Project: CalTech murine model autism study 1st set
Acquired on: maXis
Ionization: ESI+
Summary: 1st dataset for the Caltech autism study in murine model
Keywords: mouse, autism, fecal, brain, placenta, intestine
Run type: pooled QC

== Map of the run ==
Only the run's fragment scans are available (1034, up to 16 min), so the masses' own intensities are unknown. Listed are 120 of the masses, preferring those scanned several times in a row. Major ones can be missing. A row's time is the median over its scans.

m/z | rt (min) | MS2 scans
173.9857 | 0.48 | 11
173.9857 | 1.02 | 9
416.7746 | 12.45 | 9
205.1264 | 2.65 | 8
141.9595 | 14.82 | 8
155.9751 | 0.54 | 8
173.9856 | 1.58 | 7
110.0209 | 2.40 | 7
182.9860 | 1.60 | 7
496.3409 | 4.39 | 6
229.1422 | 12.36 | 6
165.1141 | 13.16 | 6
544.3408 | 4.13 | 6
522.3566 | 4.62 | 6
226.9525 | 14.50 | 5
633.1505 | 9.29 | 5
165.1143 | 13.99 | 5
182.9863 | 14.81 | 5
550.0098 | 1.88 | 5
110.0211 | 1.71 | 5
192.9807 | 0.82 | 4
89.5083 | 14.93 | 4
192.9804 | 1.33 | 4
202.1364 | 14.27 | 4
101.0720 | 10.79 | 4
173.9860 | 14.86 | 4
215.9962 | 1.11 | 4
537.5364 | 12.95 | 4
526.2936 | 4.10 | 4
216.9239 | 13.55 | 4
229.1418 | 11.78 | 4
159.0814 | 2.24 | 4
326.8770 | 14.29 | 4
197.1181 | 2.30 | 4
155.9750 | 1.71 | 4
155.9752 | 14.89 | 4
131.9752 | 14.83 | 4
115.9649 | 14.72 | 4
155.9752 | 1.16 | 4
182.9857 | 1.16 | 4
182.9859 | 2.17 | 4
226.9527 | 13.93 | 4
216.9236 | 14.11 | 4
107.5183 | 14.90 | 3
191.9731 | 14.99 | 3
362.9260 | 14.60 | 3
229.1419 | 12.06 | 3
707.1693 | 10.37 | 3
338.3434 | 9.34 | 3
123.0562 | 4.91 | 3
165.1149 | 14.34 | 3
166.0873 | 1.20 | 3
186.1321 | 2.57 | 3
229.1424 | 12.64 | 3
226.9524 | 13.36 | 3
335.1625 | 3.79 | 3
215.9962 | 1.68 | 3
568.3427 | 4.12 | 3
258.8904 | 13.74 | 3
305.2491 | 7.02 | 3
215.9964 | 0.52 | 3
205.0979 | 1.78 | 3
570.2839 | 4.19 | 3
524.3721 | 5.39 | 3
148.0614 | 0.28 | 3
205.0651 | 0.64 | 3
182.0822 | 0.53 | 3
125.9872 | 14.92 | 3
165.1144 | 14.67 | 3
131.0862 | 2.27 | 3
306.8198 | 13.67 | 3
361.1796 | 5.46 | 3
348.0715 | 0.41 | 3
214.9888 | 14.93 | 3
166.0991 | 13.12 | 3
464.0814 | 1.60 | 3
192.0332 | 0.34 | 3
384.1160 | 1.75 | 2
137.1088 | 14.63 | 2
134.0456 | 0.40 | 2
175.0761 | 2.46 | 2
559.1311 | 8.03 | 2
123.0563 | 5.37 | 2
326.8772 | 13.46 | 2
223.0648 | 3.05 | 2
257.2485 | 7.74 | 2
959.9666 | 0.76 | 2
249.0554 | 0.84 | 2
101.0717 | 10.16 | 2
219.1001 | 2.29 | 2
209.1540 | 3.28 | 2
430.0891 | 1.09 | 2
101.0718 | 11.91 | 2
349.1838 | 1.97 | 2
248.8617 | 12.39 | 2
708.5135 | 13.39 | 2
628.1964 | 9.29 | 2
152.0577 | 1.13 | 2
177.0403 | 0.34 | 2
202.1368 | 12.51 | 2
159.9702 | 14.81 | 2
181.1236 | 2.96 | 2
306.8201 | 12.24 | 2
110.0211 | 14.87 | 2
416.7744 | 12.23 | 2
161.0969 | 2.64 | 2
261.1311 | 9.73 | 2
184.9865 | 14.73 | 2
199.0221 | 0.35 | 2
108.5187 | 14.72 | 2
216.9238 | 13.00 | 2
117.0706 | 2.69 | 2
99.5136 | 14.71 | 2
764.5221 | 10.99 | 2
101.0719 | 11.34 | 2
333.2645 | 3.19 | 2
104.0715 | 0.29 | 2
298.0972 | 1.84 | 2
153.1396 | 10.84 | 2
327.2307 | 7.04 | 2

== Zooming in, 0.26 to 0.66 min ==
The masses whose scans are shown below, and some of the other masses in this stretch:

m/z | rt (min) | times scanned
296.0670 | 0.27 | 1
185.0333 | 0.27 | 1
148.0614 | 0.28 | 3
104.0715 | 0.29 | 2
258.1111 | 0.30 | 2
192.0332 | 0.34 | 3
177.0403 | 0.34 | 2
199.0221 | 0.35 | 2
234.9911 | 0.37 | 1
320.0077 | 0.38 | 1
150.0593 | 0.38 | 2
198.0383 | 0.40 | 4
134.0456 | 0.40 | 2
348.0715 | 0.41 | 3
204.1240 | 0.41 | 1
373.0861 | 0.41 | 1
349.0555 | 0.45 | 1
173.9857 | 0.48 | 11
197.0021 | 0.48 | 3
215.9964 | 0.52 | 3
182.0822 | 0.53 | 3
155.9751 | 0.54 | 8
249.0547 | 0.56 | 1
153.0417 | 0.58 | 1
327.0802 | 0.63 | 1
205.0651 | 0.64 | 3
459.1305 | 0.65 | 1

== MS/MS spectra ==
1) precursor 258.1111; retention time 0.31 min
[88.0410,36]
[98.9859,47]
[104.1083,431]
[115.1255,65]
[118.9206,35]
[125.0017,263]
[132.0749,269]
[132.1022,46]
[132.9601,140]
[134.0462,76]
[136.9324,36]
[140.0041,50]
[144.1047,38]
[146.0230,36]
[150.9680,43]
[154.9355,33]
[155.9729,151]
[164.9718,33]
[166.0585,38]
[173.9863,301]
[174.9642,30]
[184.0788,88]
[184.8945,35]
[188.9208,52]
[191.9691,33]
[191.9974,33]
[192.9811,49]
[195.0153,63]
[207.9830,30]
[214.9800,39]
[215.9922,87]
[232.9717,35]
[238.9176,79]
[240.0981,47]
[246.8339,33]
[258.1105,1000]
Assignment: Ion formula probably C8H21NO6P+.

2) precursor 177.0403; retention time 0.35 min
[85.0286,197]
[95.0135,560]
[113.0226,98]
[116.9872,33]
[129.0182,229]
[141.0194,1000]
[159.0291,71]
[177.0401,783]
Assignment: [M+H]+, C6H8O6, O=C1OC(C(O)CO)C(O)=C1O, Ascorbic acid [level 2].
Assigned peaks: 177.0401 C6H9O6+ (precursor); 159.0291 C6H7O5+ (H2O lost); 129.0182 C5H5O4+ (CH4O2 lost); 113.0226 C5H5O3+ (CH2O2 + H2O lost); 95.0135 C5H3O2+; 85.0286 C4H5O2+ (C2H4O4 lost)

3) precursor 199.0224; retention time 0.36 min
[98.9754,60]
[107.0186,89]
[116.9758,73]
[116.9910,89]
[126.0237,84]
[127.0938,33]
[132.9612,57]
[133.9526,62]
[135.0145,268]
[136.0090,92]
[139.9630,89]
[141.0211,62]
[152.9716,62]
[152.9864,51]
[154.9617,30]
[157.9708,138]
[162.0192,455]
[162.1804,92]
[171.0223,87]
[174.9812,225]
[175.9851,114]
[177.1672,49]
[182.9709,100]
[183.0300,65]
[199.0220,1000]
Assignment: Appears at about the same time as scan 2, and the two masses fit one molecule, C6H8O6, as [M+H]+ there and [M+Na]+ here. That would make the ion C6H8NaO6+.

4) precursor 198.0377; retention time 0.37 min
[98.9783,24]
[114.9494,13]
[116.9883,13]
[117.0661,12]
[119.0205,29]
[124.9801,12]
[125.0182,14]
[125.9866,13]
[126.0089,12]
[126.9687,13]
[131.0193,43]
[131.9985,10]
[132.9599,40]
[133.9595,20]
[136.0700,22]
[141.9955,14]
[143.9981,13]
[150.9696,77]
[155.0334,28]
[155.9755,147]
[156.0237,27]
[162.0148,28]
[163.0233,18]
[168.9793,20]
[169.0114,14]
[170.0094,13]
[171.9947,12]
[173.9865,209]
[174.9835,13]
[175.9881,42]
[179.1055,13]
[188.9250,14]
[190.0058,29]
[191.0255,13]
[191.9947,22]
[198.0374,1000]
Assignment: Likely inorganic or metal-containing ion. A better scan would help confirm this.

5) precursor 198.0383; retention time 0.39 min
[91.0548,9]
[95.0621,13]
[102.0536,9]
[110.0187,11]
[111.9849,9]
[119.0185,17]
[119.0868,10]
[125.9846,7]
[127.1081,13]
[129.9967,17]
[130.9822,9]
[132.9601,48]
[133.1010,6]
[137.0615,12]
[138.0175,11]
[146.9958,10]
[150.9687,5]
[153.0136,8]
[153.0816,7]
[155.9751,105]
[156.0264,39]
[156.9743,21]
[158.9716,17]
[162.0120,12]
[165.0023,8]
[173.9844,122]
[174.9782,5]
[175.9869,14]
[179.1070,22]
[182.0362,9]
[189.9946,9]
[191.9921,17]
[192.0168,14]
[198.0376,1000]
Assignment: Likely inorganic or metal-containing ion. A better scan would help confirm this.

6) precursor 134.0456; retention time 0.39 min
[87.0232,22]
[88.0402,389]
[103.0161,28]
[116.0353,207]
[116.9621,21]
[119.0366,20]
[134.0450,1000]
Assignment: Ion formula probably C4H8NO4+. A better scan would help confirm this.

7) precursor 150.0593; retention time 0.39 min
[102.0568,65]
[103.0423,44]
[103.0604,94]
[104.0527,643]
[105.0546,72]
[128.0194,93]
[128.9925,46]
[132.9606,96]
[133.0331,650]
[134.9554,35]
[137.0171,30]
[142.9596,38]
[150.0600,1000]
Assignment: Mass differences fit NH3 to 133.0331, CH2O2 to 104.0527. Formula: undetermined. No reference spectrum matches.

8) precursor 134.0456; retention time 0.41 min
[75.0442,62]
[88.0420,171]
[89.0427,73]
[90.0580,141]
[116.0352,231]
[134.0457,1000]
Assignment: Composition C4H8NO4+; not identified further. A better scan would help confirm this.

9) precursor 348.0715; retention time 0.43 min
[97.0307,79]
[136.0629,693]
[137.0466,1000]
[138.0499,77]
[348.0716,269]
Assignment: Likely adenosine 5'-monophosphate, Nc1ncnc2c1ncn2C1OC(COP(=O)(O)O)C(O)C1O (C10H14N5O7P, [M+H]+). Class: Purine nucleotides.
Ranked candidates for C10H14N5O7P [M+H]+: adenosine 5'-monophosphate, Nc1ncnc2c1ncn2C1OC(COP(=O)(O)O)C(O)C1O 0.70; 2'-Adenylic acid, Nc1ncnc2c1ncn2C1OC(CO)C(O)C1OP(=O)(O)O 0.04; 3'-AMP, Nc1ncnc2c1ncn2C1OC(CO)C(OP(=O)(O)O)C1O 0.03; not listed 0.23

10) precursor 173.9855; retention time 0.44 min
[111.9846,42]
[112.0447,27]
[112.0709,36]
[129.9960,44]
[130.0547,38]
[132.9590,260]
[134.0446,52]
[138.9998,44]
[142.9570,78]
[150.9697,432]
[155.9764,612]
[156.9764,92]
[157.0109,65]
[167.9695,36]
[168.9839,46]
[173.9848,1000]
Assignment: Likely inorganic or metal-containing ion.

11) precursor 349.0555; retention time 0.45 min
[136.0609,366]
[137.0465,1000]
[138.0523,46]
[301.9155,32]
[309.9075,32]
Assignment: Tentatively Inosine-5'-monophosphate, O=c1nc[nH]c2c1ncn2C1OC(COP(=O)(O)O)C(O)C1O (C10H13N4O8P, [M+H]+). Class: Purine nucleotides.
Assigned peaks: 136.0609 C4H10NO4+
Ranked candidates for C10H13N4O8P [M+H]+: Inosine-5'-monophosphate, O=c1nc[nH]c2c1ncn2C1OC(COP(=O)(O)O)C(O)C1O 0.65; not listed 0.35

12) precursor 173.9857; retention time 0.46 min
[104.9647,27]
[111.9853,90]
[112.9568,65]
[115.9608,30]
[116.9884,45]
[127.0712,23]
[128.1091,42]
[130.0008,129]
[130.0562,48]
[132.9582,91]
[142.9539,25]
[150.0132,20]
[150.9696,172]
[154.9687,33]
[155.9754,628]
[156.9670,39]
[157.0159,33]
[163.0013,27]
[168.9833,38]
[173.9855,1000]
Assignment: Likely inorganic or metal-containing ion.

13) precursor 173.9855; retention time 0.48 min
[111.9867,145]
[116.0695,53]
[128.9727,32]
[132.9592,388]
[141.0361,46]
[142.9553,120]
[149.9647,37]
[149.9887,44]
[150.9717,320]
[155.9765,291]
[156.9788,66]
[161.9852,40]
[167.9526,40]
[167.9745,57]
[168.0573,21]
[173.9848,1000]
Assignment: Likely inorganic or metal-containing ion.

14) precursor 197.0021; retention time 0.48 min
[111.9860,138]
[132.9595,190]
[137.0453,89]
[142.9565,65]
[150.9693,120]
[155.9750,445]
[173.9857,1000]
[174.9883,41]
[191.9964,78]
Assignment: Likely inorganic or metal-containing ion.

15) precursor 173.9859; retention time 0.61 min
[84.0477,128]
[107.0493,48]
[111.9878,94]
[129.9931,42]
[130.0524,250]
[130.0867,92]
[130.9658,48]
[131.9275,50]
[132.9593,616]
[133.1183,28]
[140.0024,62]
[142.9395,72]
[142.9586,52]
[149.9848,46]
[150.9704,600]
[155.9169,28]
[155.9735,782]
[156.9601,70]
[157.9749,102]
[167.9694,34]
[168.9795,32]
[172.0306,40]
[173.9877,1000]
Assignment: Likely inorganic or metal-containing ion.

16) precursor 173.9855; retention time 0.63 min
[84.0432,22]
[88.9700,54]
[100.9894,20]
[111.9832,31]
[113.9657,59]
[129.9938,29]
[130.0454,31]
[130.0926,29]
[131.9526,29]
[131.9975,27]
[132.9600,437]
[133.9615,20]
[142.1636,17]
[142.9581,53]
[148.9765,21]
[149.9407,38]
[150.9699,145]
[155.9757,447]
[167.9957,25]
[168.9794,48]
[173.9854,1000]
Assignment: Likely inorganic or metal-containing ion.

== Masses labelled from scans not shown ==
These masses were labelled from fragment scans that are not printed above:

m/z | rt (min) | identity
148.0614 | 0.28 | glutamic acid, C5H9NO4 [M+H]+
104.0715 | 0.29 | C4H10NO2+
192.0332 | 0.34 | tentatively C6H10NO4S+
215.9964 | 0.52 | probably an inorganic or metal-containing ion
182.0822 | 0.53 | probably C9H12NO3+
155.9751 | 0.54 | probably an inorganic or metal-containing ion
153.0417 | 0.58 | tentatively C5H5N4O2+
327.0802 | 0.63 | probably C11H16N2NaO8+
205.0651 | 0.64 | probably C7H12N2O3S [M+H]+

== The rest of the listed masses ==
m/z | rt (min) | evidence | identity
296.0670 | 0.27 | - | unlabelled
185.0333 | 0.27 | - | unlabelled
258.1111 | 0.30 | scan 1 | tentatively C8H21NO6P+
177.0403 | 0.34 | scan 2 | putatively Ascorbic acid, C6H8O6 [M+H]+
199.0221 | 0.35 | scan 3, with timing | probably [M+Na]+ of the molecule that gives 177.0403 (putatively Ascorbic acid)
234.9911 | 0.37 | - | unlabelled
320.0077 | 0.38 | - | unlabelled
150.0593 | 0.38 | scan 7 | unlabelled
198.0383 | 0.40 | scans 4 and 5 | probably an inorganic or metal-containing ion
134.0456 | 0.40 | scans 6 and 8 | tentatively C4H8NO4+
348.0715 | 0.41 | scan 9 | likely adenosine 5'-monophosphate, C10H14N5O7P [M+H]+
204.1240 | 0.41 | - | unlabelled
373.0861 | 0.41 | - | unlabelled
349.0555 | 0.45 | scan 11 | tentatively Inosine-5'-monophosphate, C10H13N4O8P [M+H]+
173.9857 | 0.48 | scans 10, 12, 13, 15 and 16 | probably an inorganic or metal-containing ion
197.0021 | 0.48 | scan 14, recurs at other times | probably an inorganic or metal-containing ion (perhaps background, or a peak's tail)
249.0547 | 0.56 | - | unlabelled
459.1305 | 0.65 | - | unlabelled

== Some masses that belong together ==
- At 0.34 min, 2 masses probably come from one molecule, putatively Ascorbic acid (C6H8O6): 177.0403 [M+H]+ and 199.0221 [M+Na]+.